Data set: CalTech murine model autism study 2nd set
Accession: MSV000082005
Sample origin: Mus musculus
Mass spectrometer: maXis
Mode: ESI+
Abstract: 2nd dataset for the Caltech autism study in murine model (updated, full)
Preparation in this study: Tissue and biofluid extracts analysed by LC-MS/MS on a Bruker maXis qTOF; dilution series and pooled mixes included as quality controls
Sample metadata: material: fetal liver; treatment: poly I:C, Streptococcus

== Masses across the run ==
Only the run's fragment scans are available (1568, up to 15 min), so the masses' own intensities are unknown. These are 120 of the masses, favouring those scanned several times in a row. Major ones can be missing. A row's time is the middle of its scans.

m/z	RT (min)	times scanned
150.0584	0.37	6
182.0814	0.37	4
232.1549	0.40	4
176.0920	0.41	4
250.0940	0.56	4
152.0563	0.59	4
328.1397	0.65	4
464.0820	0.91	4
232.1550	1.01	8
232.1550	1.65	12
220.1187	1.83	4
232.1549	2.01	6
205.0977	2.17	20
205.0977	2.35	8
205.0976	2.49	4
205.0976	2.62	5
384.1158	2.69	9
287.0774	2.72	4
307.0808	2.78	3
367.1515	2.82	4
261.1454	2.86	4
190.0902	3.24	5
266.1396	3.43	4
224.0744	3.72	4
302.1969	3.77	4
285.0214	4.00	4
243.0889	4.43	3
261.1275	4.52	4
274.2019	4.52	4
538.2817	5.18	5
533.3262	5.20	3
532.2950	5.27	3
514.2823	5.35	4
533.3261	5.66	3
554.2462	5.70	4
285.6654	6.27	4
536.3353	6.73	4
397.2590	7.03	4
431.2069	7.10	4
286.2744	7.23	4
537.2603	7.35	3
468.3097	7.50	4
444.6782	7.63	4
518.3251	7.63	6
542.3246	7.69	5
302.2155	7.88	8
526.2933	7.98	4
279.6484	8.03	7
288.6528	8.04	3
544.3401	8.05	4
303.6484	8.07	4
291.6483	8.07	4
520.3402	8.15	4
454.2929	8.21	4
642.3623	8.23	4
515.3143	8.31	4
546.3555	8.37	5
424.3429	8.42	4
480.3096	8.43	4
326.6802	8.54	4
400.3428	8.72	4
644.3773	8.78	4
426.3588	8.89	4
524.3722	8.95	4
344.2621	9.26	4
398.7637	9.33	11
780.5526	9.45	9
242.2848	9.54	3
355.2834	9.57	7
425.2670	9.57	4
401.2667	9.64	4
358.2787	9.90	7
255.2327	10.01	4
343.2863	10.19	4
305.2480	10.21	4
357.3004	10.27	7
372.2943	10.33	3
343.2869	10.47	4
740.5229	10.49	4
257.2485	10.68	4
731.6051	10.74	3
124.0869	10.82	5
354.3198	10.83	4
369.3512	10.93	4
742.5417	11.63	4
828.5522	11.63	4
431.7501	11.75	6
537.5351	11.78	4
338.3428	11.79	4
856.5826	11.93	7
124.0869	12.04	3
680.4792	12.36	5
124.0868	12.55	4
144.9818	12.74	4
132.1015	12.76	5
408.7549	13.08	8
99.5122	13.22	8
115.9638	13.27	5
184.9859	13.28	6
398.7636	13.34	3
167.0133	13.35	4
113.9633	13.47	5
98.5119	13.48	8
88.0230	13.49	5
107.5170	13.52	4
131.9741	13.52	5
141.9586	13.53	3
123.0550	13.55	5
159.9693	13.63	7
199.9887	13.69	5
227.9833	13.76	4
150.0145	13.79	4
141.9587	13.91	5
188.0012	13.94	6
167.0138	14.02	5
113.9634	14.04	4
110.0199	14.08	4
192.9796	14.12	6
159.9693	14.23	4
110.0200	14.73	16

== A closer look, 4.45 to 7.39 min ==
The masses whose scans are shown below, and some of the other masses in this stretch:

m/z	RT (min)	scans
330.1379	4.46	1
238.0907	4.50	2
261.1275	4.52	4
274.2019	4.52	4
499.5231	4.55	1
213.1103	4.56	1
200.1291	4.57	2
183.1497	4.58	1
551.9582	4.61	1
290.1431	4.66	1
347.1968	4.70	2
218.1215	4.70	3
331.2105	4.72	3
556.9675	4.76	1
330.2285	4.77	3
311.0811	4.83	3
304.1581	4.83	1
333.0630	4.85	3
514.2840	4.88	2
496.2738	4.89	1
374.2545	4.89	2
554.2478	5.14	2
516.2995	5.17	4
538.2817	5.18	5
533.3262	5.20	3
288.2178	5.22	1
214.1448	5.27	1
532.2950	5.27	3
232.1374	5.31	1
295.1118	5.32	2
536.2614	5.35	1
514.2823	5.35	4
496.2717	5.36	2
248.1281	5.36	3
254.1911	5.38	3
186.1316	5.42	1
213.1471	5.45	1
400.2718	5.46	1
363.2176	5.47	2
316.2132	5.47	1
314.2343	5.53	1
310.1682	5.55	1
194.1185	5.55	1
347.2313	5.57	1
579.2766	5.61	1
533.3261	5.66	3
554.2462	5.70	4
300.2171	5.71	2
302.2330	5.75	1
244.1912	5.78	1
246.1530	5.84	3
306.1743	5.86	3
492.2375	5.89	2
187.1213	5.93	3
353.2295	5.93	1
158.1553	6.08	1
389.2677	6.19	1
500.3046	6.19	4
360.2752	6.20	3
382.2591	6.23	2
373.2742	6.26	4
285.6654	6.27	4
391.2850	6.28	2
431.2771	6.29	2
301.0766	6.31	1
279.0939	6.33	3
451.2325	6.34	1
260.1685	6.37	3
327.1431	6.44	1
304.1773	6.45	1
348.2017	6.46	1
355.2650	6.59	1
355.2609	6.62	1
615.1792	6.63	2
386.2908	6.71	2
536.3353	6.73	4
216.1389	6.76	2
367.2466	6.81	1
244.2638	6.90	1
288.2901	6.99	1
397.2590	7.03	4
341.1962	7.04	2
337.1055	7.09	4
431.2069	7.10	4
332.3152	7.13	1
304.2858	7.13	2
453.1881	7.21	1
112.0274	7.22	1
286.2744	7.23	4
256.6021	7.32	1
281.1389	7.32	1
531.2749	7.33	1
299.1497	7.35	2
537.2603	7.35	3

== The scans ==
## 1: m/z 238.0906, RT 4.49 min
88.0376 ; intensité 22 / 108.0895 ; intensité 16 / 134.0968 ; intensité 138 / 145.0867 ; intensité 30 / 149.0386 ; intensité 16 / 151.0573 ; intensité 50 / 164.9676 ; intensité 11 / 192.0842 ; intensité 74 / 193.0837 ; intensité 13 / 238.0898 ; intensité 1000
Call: Ion C12H16NO2S+, likely [M+H]+ of C12H15NO2S; structure open.
Fragment ions: 238.0898: C12H16NO2S+ precursor; 192.0842: C11H14NS+ (CH2O2 lost); 151.0573: C9H11S+ (C3H5NO2 lost); 134.0968: C9H12N+
Structure candidates for C12H15NO2S [M+H]+, most likely first: 2-(2,6-dimethylphenyl)-1,3-thiazolidine-4-carboxylic acid, Cc1cccc(C)c1C1NC(C(=O)O)CS1 0.06; 2-(4-ethylphenyl)-1,3-thiazolidine-4-carboxylic acid, CCc1ccc(C2NC(C(=O)O)CS2)cc1 0.04; 2-(3,5-dimethylphenyl)-1,3-thiazolidine-4-carboxylic acid, Cc1cc(C)cc(C2NC(C(=O)O)CS2)c1 0.04; 2-(3,4-dimethylphenyl)-1,3-thiazolidine-4-carboxylic acid, Cc1ccc(C2NC(C(=O)O)CS2)cc1C 0.04; none of these 0.82

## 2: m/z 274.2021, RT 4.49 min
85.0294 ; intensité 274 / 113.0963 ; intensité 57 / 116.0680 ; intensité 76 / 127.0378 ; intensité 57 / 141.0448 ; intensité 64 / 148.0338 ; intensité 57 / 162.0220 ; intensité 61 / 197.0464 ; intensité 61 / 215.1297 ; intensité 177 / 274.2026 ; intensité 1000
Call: The ion is C14H28NO4+. This scan alone may not settle the call.

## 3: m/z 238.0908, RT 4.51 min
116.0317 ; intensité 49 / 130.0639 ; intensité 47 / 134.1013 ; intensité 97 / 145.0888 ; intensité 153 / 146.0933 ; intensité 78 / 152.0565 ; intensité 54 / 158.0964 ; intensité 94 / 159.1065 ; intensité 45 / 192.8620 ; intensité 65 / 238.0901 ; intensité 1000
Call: Best ion formula, uncertain: C12H16NO2S+. This scan alone may not settle the call.

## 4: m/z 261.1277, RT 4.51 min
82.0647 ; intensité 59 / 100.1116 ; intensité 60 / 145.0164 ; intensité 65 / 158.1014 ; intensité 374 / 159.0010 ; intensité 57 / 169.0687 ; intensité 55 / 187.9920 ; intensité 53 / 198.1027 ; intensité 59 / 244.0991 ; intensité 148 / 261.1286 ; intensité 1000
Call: Best ion formula, uncertain: C11H21N2O3S+. This scan alone may not settle the call.

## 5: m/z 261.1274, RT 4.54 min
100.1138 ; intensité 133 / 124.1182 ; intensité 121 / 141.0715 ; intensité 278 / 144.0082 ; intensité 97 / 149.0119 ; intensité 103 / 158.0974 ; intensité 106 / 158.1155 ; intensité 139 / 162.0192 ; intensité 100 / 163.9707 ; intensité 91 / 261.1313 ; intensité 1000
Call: No confident formula. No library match.

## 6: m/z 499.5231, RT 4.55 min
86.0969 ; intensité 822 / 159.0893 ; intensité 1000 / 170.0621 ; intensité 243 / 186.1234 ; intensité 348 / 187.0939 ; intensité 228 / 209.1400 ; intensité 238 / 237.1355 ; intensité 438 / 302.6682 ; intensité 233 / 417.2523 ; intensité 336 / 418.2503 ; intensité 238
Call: Low-mass fragments fit 86.0969 C5H12N+. No confident formula. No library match.

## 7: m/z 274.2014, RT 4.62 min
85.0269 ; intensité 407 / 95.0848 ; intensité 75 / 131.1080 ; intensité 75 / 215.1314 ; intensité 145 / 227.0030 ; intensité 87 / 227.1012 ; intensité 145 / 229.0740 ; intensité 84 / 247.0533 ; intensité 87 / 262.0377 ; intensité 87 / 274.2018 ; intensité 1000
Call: Best ion formula, uncertain: C14H28NO4+.

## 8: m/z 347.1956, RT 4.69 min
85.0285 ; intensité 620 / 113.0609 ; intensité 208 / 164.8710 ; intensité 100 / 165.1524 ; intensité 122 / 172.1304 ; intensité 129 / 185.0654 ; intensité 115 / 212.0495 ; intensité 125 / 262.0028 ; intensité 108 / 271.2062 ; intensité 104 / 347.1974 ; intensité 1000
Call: Low-mass fragments fit 113.0609 C6H9O2+, 85.0285 C4H5O2+. No confident formula. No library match.

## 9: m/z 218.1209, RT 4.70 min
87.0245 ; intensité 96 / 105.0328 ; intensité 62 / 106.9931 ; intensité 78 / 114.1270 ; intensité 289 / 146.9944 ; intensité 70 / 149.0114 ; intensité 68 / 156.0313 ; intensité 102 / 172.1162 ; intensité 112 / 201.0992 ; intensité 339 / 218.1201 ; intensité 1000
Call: Best ion formula, uncertain: C10H20NO2S+. The call may need more than this one scan.

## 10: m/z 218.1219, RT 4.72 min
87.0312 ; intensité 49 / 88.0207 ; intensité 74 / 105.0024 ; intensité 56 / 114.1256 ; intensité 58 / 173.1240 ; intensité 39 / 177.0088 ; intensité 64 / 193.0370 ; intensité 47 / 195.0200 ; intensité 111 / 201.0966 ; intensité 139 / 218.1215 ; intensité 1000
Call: Best ion formula, uncertain: C10H20NO2S+. The call may need more than this one scan.

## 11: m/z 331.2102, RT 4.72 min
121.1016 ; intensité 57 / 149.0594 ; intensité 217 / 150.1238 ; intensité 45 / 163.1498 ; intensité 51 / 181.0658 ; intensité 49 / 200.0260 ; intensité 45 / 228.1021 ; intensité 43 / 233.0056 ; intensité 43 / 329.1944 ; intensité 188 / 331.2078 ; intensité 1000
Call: Low-mass fragments fit 121.1016 C9H13+. No confident formula. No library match.

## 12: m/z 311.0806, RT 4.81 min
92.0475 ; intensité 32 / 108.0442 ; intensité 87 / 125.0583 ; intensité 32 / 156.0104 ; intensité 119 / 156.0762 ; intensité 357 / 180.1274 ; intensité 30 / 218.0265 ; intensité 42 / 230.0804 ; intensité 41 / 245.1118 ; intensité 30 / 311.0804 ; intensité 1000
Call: Tentatively Sulfadimethoxine, COc1cc(NS(=O)(=O)c2ccc(N)cc2)nc(OC)n1 (C12H14N4O4S, [M+H]+).
Fragment ions: 311.0804: C12H15N4O4S+ precursor; 230.0804: C11H10N4O2+•; 218.0265: C11H8NO2S+ (CH7N3O2 lost); 156.0762: C6H10N3O2+; 108.0442: C6H6NO+
Structure candidates for C12H14N4O4S [M+H]+, most likely first: Sulfadimethoxine, COc1cc(NS(=O)(=O)c2ccc(N)cc2)nc(OC)n1 0.56; Sulfadoxine, COc1ncnc(NS(=O)(=O)c2ccc(N)cc2)c1OC 0.15; sulphamoprine, COc1cc(OC)nc(NS(=O)(=O)c2ccc(N)cc2)n1 0.10; none of these 0.19

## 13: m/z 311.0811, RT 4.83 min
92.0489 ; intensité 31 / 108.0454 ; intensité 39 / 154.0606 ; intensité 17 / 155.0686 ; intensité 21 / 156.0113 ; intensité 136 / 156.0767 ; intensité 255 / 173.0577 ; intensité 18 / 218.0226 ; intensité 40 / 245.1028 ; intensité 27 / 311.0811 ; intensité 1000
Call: [M+H]+ of Sulfadimethoxine (C12H14N4O4S); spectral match. COc1cc(NS(=O)(=O)c2ccc(N)cc2)nc(OC)n1 The spectrum does not separate it from Sulfadoxine (COc1ncnc(NS(=O)(=O)c2ccc(N)cc2)c1OC).
Fragment ions: 311.0811: C12H15N4O4S+ precursor; 245.1028: C12H13N4O2+ (H2O2S lost); 218.0226: C6H8N3O4S+ (C6H7N lost); 156.0767: C6H10N3O2+; 156.0113: C6H6NO2S+; 154.0606: C6H8N3O2+; 108.0454: C6H6NO+; 92.0489: C6H6N+

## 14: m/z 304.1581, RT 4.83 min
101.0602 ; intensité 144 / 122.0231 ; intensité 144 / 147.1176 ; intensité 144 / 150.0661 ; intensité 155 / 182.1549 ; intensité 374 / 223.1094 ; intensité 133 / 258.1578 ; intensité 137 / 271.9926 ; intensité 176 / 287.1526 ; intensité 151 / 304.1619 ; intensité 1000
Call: Low-mass fragments fit 147.1176 C11H15+, 101.0602 C5H9O2+. No confident formula. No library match.

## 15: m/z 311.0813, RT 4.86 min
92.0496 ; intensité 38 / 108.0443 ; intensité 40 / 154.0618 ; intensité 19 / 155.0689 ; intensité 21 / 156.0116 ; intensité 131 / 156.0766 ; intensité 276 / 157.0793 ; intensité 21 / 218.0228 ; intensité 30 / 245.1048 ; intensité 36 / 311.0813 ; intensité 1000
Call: [M+H]+ of C12H14N4O4S: Sulfadimethoxine, COc1cc(NS(=O)(=O)c2ccc(N)cc2)nc(OC)n1, or an isomer much like it.
Fragment ions: 311.0813: C12H15N4O4S+ precursor; 245.1048: C12H13N4O2+ (H2O2S lost); 218.0228: C6H8N3O4S+ (C6H7N lost); 156.0766: C6H10N3O2+; 156.0116: C6H6NO2S+; 154.0618: C6H8N3O2+; 108.0443: C6H6NO+; 92.0496: C6H6N+
Structure candidates for C12H14N4O4S [M+H]+, most likely first: Sulfadimethoxine, COc1cc(NS(=O)(=O)c2ccc(N)cc2)nc(OC)n1 0.40; sulphamoprine, COc1cc(OC)nc(NS(=O)(=O)c2ccc(N)cc2)n1 0.09; Sulfadoxine, COc1ncnc(NS(=O)(=O)c2ccc(N)cc2)c1OC 0.05; none of these 0.46

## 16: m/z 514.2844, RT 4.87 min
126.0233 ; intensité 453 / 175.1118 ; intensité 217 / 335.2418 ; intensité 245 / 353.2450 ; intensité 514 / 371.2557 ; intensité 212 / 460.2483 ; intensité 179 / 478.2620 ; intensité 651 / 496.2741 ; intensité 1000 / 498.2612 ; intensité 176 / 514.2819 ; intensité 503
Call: Ion C26H44NO7S+, likely [M+H]+ of C26H43NO7S; structure open. Class: Steroids and steroid derivatives.
Fragment ions: 514.2819: C26H44NO7S+ precursor; 498.2612: C26H42O7S+•; 496.2741: C26H42NO6S+ (H2O lost); 478.2620: C26H40NO5S+ (2 H2O lost); 460.2483: C23H40O7S+•; 371.2557: C24H35O3+; 175.1118: C12H15O+
Structure candidates for C26H43NO7S [M+H]+, most likely first: CC(CCC(=O)NCCS(=O)(=O)O)C1CCC2C3C(=O)C(O)C4CC(O)CCC4(C)C3CCC12C (in silico) 0.13; 7-oxo-taurodeoxycholate, CC(CCC(=O)NCCS(=O)(=O)O)C1CCC2C3C(=O)CC4CC(O)CCC4(C)C3CC(O)C12C 0.05; none of these 0.82

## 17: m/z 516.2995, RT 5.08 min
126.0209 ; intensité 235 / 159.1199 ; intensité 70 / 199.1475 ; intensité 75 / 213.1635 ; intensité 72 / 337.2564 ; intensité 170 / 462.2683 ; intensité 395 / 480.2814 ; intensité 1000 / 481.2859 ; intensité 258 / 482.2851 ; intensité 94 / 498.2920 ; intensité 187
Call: Formula C26H45NO7S, ion [M+H]+. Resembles taurohyocholic acid (CC(CCC(=O)NCCS(=O)(=O)O)C1CCC2C3C(O)C(O)C4CC(O)CCC4(C)C3CCC12C) but not peak for peak; possibly an isomer.
Fragment ions: 498.2920: C26H44NO6S+ (H2O lost); 480.2814: C26H42NO5S+ (2 H2O lost); 462.2683: C26H40NO4S+ (3 H2O lost); 126.0209: C2H8NO3S+

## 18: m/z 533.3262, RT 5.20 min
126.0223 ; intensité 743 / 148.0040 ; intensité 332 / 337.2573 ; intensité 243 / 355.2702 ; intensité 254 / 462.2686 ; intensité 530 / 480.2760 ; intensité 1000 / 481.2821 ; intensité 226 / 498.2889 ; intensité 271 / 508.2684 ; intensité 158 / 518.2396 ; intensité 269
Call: Appears at about the same time as scan 17, and together they fit one molecule, C26H45NO7S, as [M+H]+ there and [M+NH4]+ here. That would make the ion C26H49N2O7S+.
Fragment ions: 498.2889: C26H44NO6S+ (H2O + NH3 lost); 480.2760: C26H42NO5S+ (2 H2O + NH3 lost); 462.2686: C26H40NO4S+; 126.0223: C2H8NO3S+
Structure candidates for C26H45NO7S [M+NH4]+, most likely first: taurohyocholic acid, CC(CCC(=O)NCCS(=O)(=O)O)C1CCC2C3C(O)C(O)C4CC(O)CCC4(C)C3CCC12C 0.10; CC(CCC(=O)NCCS(=O)(=O)O)C1CCC2C3(O)CCC4CC(O)CCC4(C)C3CC(O)C12C 0.04; Taurocholic acid, CC(CCC(=O)NCCS(=O)(=O)O)C1CCC2C3C(O)CC4CC(O)CCC4(C)C3CC(O)C12C 0.03; CC(CCC(=O)NCCS(=O)(=O)O)C1CCC2(O)C3C(O)CC4CC(O)CCC4(C)C3CCC12C 0.03; none of these 0.80

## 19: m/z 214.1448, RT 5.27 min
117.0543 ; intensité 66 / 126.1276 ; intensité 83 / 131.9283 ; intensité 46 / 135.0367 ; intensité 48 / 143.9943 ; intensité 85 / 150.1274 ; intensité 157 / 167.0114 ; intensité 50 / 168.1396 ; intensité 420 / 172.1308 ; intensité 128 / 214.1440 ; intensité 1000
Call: Best ion formula, uncertain: C11H20NO3+.

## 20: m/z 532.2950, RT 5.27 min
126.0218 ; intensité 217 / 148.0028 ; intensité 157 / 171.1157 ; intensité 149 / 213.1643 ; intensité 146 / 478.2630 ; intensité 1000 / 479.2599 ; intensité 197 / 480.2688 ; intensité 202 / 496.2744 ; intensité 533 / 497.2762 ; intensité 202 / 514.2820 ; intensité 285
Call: [M+H]+ of C26H45NO8S; a weak lead is CC(CC(O)C(=O)NCCS(=O)(=O)O)C1CCC2C3C(O)CC4CC(O)CCC4(C)C3CC(O)C12C or something close to it.
Fragment ions: 514.2820: C26H44NO7S+ (H2O lost); 496.2744: C26H42NO6S+ (2 H2O lost); 478.2630: C26H40NO5S+ (3 H2O lost); 213.1643: C16H21+; 171.1157: C13H15+; 126.0218: C2H8NO3S+
Structure candidates for C26H45NO8S [M+H]+, most likely first: CC(CC(O)C(=O)NCCS(=O)(=O)O)C1CCC2C3C(O)CC4CC(O)CCC4(C)C3CC(O)C12C 0.19; CC(CC(O)C(=O)NCCS(=O)(=O)O)C1CC(O)C2C3C(O)CC4CC(O)CCC4(C)C3CCC12C 0.03; none of these 0.78

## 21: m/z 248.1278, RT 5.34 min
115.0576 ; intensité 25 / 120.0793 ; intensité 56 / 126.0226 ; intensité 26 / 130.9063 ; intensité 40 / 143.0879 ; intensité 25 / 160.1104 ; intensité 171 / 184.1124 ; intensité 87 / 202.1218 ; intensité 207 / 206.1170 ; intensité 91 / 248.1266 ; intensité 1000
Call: Ion C14H18NO3+, likely [M+H]+ of C14H17NO3; structure open. Class: Carboxylic acids and derivatives.
Fragment ions: 248.1266: C14H18NO3+ precursor; 206.1170: C12H16NO2+ (C2H2O lost); 202.1218: C13H16NO+ (CH2O2 lost); 184.1124: C13H14N+ (CH2O2 + H2O lost)

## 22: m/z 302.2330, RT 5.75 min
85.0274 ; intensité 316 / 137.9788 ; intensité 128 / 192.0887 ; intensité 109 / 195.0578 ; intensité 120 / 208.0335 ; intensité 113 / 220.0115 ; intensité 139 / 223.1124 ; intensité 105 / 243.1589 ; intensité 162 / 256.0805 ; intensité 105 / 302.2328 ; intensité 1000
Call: Best ion formula, uncertain: C16H32NO4+.

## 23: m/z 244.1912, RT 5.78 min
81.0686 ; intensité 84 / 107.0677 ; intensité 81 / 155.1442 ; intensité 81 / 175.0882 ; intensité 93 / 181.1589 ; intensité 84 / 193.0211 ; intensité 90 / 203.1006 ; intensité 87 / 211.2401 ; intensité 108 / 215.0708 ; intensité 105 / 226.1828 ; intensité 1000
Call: The ion is C13H26NO3+.

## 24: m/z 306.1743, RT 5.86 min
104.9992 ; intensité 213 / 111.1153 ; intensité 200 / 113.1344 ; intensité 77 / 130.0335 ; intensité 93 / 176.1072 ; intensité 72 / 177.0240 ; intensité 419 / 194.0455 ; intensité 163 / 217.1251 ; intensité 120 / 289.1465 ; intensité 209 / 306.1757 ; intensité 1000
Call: Neutral losses: NH3 to 289.1465. No confident formula. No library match.

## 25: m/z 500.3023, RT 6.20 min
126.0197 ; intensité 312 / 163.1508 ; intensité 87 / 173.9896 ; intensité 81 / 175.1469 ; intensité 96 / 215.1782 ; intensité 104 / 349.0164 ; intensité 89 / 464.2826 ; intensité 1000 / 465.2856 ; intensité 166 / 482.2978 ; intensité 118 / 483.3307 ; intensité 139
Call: [M+H]+ of C26H45NO6S; a weak lead is Taurodeoxycholic acid, CC(CCC(=O)NCCS(=O)(=O)O)C1CCC2C3CCC4CC(O)CCC4(C)C3CC(O)C12C or something close to it.
Fragment ions: 464.2826: C26H42NO4S+ (2 H2O lost); 215.1782: C16H23+; 126.0197: C5H4NO3+
Structure candidates for C26H45NO6S [M+H]+, most likely first: Taurodeoxycholic acid, CC(CCC(=O)NCCS(=O)(=O)O)C1CCC2C3CCC4CC(O)CCC4(C)C3CC(O)C12C 0.36; Taurochenodeoxycholic acid, CC(CCC(=O)NCCS(=O)(=O)O)C1CCC2C3C(O)CC4CC(O)CCC4(C)C3CCC12C 0.07; CC(CCC(=O)NCCS(=O)(=O)O)C1CCC2C3C(O)CC4C(O)CCCC4(C)C3CCC12C 0.06; CC(CCC(=O)NCCS(=O)(=O)O)C1CCC2C1C(C)CC1C2C(O)CC2CC(O)CCC21C 0.04; none of these 0.47

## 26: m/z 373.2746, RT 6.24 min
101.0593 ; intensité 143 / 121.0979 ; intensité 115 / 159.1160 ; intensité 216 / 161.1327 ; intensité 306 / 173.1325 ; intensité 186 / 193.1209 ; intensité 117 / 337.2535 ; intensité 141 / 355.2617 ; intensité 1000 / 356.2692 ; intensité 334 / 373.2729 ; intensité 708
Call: The ion is C24H37O3+.
Fragment ions: 373.2729: C24H37O3+ precursor; 356.2692: C24H36O2+•; 355.2617: C24H35O2+ (H2O lost); 337.2535: C24H33O+ (2 H2O lost); 173.1325: C13H17+; 161.1327: C12H17+; 159.1160: C12H15+; 101.0593: C5H9O2+

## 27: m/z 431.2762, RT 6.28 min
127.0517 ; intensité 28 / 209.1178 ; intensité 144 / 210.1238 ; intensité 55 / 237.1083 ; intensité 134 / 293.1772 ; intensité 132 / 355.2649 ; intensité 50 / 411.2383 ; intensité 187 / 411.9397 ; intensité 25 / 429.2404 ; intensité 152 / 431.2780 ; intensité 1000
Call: Best ion formula, uncertain: C26H39O5+. This scan alone may not settle the call.

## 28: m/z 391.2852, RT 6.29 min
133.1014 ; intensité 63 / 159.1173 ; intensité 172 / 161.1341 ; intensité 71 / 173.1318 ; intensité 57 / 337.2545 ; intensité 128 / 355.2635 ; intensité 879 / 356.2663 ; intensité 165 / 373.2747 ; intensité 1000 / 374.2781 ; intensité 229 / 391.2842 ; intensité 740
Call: The ion is C24H39O4+.
Fragment ions: 391.2842: C24H39O4+ precursor; 373.2747: C24H37O3+ (H2O lost); 355.2635: C24H35O2+ (2 H2O lost); 337.2545: C24H33O+ (3 H2O lost); 173.1318: C13H17+; 159.1173: C12H15+; 133.1014: C10H13+

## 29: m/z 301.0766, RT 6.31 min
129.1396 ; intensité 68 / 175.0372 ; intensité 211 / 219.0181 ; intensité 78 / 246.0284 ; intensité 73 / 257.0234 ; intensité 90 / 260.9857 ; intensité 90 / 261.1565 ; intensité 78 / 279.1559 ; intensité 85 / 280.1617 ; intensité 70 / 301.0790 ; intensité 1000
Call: No confident formula. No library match.

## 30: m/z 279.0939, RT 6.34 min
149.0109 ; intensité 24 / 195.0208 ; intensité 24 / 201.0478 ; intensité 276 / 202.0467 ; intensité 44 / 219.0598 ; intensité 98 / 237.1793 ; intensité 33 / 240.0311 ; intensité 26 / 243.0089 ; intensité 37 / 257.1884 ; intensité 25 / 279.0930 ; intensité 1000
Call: Tentatively Triphenylphosphine oxide, O=P(c1ccccc1)(c1ccccc1)c1ccccc1 (C18H15OP, [M+H]+). Class: Benzene and substituted derivatives.
Fragment ions: 279.0930: C18H16OP+ precursor; 201.0478: C12H10OP+ (C6H6 lost)
Structure candidates for C18H15OP [M+H]+, most likely first: Triphenylphosphine oxide, O=P(c1ccccc1)(c1ccccc1)c1ccccc1 0.67; none of these 0.33

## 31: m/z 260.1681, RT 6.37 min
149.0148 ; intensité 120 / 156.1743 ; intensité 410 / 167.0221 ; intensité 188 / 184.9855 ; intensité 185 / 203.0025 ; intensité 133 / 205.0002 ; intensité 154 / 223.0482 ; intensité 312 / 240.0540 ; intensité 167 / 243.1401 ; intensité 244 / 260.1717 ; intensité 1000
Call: Low-mass fragments fit 156.1743 C10H22N+. No confident formula. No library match.

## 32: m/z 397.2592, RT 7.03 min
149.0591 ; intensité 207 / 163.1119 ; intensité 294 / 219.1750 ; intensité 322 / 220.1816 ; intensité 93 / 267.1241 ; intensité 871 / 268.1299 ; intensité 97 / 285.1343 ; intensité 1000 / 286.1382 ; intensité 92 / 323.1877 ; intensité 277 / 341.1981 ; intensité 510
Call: [M+H]+ of C22H36O6; a weak lead is CC(C)(C)c1cc(CCC(=O)OCC(CO)(CO)CO)cc(C(C)(C)C)c1O or something close to it.
Fragment ions: 341.1981: C18H29O6+ (C4H8 lost); 323.1877: C18H27O5+ (C4H10O lost); 285.1343: C14H21O6+; 267.1241: C14H19O5+; 219.1750: C15H23O+; 163.1119: C11H15O+; 149.0591: C9H9O2+
Structure candidates for C22H36O6 [M+H]+, most likely first: CC(C)(C)c1cc(CCC(=O)OCC(CO)(CO)CO)cc(C(C)(C)C)c1O 0.45; none of these 0.55

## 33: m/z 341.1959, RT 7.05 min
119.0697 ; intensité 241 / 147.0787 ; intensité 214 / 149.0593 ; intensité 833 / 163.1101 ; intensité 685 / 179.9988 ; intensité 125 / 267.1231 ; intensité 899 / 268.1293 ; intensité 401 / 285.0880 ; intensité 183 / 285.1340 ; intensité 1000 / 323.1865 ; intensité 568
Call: Neutral losses: H2O to 323.1865, C4H8 to 285.1340. Low-mass fragments fit 119.0697 C5H11O3+. No confident formula. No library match.

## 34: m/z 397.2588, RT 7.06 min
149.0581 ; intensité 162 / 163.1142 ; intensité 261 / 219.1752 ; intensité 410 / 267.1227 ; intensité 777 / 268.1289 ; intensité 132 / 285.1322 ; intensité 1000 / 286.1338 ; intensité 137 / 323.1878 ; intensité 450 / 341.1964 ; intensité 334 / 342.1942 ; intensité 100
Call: [M+H]+ of C22H36O6; a weak lead is CC(C)(C)c1cc(CCC(=O)OCC(CO)(CO)CO)cc(C(C)(C)C)c1O or something close to it.
Fragment ions: 341.1964: C18H29O6+ (C4H8 lost); 323.1878: C18H27O5+ (C4H10O lost); 285.1322: C14H21O6+; 267.1227: C14H19O5+; 219.1752: C15H23O+
Structure candidates for C22H36O6 [M+H]+, most likely first: CC(C)(C)c1cc(CCC(=O)OCC(CO)(CO)CO)cc(C(C)(C)C)c1O 0.44; none of these 0.56

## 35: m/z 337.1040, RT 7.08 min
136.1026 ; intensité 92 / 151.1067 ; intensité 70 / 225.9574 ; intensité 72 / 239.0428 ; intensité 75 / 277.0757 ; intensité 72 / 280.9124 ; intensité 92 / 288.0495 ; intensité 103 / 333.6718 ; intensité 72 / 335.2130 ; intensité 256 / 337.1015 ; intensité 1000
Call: Low-mass fragments fit 151.1067 C5H15N2O3+. No confident formula. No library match.

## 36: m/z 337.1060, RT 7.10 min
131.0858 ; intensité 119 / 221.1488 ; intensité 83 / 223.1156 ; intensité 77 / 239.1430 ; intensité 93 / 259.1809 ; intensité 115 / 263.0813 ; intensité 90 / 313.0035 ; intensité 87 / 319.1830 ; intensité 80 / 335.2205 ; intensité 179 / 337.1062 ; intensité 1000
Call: Low-mass fragments fit 131.0858 C10H11+. No confident formula. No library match.

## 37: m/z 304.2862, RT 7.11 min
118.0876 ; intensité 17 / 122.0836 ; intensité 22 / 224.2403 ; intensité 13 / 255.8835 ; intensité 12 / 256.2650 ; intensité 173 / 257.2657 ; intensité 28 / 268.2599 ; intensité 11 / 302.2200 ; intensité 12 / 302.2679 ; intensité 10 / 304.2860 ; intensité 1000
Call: The ion is C17H38NO3+. This scan alone may not settle the call.
Fragment ions: 304.2860: C17H38NO3+ precursor; 256.2650: C16H34NO+ (CH4O2 lost)

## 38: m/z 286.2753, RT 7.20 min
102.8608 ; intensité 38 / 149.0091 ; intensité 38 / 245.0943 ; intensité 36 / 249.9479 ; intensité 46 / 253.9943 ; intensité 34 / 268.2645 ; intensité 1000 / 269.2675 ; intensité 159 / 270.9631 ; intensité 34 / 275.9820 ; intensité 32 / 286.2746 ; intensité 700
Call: Ion C17H36NO2+, likely [M+H]+ of C17H35NO2; structure open. This scan alone may not settle the call.
Fragment ions: 286.2746: C17H36NO2+ precursor; 268.2645: C17H34NO+ (H2O lost)

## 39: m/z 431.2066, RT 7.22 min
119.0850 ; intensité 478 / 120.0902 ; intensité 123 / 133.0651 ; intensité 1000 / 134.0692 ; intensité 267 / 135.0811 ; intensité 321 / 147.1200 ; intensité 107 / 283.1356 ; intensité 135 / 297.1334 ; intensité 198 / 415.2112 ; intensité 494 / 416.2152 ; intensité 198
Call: The ion is C24H31O7+.
Fragment ions: 297.1334: C15H21O6+; 135.0811: C9H11O+; 133.0651: C9H9O+; 119.0850: C9H11+

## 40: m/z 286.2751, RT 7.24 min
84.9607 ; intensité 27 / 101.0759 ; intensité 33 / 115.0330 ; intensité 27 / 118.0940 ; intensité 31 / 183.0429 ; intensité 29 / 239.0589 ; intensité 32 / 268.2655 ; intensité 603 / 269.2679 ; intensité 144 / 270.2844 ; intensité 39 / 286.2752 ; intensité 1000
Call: Ion C17H36NO2+, likely [M+H]+ of C17H35NO2; structure open.
Fragment ions: 286.2752: C17H36NO2+ precursor; 268.2655: C17H34NO+ (H2O lost)
Structure candidates for C17H35NO2 [M+H]+, most likely first: 3-dehydro-15-methylhexadecasphinganine, CC(C)CCCCCCCCCCCC(=O)C(N)CO 0.09; none of these 0.91

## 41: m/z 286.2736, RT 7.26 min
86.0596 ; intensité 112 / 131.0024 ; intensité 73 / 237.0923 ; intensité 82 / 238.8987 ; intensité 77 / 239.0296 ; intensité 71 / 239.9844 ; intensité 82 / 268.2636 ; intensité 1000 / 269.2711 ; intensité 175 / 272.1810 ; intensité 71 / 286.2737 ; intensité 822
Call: Ion C17H36NO2+, likely [M+H]+ of C17H35NO2; structure open.
Fragment ions: 286.2737: C17H36NO2+ precursor; 268.2636: C17H34NO+ (H2O lost); 86.0596: C4H8NO+

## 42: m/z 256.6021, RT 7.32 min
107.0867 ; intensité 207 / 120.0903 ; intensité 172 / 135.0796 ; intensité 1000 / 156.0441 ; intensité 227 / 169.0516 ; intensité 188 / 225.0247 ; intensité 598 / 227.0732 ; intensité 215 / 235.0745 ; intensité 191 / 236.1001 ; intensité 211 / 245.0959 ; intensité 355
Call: No confident formula. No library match.

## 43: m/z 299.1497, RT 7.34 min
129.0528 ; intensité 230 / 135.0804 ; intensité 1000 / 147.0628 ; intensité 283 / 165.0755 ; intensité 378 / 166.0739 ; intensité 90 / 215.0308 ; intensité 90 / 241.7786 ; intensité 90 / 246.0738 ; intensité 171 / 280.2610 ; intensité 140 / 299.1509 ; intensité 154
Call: Best ion formula, uncertain: C15H23O6+. Another ion of the same compound would help confirm this.
Fragment ions: 299.1509: C15H23O6+ precursor; 165.0755: C6H13O5+; 135.0804: C9H11O+

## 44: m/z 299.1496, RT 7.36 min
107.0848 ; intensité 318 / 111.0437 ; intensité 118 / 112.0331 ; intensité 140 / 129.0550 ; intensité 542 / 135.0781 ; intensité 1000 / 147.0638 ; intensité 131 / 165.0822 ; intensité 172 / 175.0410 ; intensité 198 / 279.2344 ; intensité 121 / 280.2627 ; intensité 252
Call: Best ion formula, uncertain: C15H23O6+. Another ion of the same compound would help confirm this. Some main peaks are unassigned, so the spectrum may be mixed.

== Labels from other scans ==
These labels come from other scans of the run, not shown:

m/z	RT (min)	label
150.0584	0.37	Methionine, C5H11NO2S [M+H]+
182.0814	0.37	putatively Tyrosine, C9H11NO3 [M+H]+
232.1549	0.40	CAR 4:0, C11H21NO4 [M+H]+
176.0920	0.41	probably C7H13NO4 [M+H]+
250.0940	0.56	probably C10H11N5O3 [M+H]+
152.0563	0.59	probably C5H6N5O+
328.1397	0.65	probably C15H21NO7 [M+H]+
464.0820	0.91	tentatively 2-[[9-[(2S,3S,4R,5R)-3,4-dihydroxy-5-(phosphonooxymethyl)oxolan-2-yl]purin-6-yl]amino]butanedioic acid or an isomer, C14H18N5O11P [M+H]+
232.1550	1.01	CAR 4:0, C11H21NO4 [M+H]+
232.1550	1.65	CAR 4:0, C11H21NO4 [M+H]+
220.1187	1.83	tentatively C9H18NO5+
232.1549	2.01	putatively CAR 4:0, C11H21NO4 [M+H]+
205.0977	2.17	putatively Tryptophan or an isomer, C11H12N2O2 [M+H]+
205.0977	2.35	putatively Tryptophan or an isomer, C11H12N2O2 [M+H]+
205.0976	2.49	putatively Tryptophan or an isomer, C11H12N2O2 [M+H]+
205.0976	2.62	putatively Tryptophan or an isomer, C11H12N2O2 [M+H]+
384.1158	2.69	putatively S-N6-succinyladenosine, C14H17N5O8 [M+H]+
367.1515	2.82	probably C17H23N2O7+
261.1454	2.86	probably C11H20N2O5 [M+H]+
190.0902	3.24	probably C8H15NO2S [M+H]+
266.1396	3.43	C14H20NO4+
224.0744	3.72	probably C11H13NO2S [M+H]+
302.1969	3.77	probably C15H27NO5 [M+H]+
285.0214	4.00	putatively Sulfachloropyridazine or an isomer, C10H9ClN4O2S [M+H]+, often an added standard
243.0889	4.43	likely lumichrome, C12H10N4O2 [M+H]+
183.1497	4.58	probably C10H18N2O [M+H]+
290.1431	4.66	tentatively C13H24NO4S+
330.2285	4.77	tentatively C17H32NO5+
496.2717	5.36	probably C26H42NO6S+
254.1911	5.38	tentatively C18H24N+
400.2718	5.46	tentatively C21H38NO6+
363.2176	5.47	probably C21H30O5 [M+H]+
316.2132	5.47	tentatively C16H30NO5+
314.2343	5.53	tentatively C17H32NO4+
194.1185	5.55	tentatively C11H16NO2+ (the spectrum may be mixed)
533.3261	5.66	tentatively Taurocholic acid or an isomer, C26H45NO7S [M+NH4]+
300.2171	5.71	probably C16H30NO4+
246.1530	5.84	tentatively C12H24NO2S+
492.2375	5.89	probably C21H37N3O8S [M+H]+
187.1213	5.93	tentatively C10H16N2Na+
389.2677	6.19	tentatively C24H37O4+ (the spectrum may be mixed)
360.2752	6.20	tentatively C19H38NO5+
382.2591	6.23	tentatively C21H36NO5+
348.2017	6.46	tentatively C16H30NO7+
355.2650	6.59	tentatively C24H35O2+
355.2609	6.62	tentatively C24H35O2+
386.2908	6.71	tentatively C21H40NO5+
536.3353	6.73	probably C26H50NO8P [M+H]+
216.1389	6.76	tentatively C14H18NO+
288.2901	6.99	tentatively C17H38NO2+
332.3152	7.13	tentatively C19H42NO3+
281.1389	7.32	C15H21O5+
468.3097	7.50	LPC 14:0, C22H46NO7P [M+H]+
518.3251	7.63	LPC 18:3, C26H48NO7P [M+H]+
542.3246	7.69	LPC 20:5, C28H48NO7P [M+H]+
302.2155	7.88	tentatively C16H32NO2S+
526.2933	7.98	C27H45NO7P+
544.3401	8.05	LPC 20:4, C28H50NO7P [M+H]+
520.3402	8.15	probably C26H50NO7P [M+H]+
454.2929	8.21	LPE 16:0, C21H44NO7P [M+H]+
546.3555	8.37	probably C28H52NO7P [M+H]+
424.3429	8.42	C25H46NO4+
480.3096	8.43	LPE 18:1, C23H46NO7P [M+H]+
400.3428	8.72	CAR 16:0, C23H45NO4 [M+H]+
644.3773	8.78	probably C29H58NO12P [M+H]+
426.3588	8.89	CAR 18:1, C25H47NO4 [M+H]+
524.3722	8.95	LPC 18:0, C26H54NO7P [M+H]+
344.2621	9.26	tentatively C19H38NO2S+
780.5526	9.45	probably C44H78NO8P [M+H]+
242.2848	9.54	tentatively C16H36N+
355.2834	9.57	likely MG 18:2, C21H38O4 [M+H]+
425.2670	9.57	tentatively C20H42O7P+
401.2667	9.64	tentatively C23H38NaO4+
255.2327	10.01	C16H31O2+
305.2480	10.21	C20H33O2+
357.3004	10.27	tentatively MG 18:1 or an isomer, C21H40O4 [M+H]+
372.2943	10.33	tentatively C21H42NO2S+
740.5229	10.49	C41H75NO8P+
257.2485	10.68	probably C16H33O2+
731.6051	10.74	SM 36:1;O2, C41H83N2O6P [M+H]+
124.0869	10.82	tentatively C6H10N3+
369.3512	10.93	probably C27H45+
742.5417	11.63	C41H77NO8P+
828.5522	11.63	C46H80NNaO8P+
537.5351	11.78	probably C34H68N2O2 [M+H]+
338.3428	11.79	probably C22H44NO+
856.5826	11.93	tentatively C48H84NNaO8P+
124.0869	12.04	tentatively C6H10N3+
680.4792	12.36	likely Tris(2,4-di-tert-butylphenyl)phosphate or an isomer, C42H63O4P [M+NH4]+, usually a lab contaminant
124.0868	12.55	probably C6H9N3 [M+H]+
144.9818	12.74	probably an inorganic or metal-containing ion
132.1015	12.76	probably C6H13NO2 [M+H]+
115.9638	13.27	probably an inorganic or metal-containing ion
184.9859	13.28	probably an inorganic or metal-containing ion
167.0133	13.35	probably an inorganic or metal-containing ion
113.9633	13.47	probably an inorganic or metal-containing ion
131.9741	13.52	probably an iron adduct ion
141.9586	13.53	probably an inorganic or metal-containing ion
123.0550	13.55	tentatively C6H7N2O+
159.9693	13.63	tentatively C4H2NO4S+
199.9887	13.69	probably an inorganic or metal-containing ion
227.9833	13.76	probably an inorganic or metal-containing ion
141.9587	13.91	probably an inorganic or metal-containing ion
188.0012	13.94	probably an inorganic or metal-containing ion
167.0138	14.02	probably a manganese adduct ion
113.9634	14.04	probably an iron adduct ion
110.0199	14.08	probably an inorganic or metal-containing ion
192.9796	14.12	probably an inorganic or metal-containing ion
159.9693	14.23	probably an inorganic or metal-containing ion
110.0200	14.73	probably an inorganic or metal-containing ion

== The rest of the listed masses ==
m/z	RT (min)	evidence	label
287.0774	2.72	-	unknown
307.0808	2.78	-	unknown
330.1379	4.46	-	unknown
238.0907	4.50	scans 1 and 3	probably C12H15NO2S [M+H]+
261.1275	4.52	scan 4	tentatively C11H21N2O3S+
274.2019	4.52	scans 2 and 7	probably C14H28NO4+
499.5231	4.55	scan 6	unknown
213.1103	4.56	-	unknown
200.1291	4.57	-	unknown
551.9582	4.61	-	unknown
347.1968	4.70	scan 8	unknown
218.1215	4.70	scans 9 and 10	tentatively C10H20NO2S+
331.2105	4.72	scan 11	unknown
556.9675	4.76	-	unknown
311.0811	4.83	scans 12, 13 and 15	putatively Sulfadimethoxine or an isomer, C12H14N4O4S [M+H]+, often an added standard
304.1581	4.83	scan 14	unknown
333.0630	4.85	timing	probably [M+Na]+ of the molecule that gives 311.0811 (putatively Sulfadimethoxine or an isomer), often an added standard
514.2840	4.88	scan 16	probably C26H43NO7S [M+H]+
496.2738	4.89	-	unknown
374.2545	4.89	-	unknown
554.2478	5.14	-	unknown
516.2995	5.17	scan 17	tentatively taurohyocholic acid or an isomer, C26H45NO7S [M+H]+
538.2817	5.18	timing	probably [M+Na]+ of the molecule that gives 516.2995 (tentatively taurohyocholic acid or an isomer)
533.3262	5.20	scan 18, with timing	probably [M+NH4]+ of the molecule that gives 516.2995 (tentatively taurohyocholic acid or an isomer)
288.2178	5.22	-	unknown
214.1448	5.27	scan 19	tentatively C11H20NO3+
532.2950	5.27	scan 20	tentatively CC(CC(O)C(=O)NCCS(=O)(=O)O)C1CCC2C3C(O)CC4CC(O)CCC4(C)C3CC(O)C12C or an isomer, C26H45NO8S [M+H]+
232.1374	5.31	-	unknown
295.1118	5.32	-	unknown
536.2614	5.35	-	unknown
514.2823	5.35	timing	probably [M+H-H2O]+ of the molecule that gives 532.2950 (C26H45NO8S)
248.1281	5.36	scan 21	probably C14H17NO3 [M+H]+
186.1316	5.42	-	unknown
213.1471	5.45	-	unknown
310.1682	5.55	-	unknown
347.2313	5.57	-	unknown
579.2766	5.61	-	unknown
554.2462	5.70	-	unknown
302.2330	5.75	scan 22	tentatively C16H32NO4+
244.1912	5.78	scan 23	probably C13H26NO3+
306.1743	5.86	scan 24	unknown
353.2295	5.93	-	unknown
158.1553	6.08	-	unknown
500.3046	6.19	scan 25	tentatively Taurodeoxycholic acid or an isomer, C26H45NO6S [M+H]+
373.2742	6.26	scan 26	C24H37O3+
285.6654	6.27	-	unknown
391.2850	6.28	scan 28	C24H39O4+
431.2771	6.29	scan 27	tentatively C26H39O5+
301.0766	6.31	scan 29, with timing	probably [M+Na]+ of the molecule that gives 279.0939 (tentatively Triphenylphosphine oxide), usually a lab contaminant
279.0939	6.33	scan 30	tentatively Triphenylphosphine oxide, C18H15OP [M+H]+, usually a lab contaminant
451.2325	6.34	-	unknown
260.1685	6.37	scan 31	unknown
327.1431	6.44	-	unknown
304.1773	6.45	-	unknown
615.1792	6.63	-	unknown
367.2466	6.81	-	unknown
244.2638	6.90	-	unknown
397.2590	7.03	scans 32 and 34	tentatively CC(C)(C)c1cc(CCC(=O)OCC(CO)(CO)CO)cc(C(C)(C)C)c1O or an isomer, C22H36O6 [M+H]+, usually a lab contaminant
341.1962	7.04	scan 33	unknown
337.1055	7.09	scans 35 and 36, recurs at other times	unknown (perhaps background, or a peak's tail)
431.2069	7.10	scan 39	C24H31O7+
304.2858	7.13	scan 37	probably C17H38NO3+
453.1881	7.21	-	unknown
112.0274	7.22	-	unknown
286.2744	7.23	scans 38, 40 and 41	probably C17H35NO2 [M+H]+
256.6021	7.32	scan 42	unknown
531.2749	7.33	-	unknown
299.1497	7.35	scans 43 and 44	tentatively C15H23O6+
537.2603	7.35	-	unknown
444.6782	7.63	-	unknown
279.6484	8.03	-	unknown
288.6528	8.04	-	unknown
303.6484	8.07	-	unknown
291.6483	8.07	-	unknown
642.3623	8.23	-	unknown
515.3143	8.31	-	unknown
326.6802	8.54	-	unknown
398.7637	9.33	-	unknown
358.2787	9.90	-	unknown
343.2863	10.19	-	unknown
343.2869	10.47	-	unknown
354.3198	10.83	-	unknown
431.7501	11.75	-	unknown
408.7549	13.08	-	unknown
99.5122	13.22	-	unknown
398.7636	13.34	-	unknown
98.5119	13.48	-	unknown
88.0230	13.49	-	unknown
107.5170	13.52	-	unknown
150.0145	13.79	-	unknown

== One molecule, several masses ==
- At 4.83 min, 2 masses probably come from one molecule, putatively Sulfadimethoxine or an isomer (C12H14N4O4S), often an added standard: 311.0811 [M+H]+ and 333.0630 [M+Na]+.
- At 5.17 min, 3 masses probably come from one molecule, tentatively taurohyocholic acid or an isomer (C26H45NO7S): 516.2995 [M+H]+, 538.2817 [M+Na]+ and 533.3262 [M+NH4]+.
- At 5.27 min, 2 masses probably come from one molecule, tentatively CC(CC(O)C(=O)NCCS(=O)(=O)O)C1CCC2C3C(O)CC4CC(O)CCC4(C)C3CC(O)C12C or an isomer (C26H45NO8S): 532.2950 [M+H]+ and 514.2823 [M+H-H2O]+.
- At 6.33 min, 2 masses probably come from one molecule, tentatively Triphenylphosphine oxide (C18H15OP), usually a lab contaminant: 279.0939 [M+H]+ and 301.0766 [M+Na]+.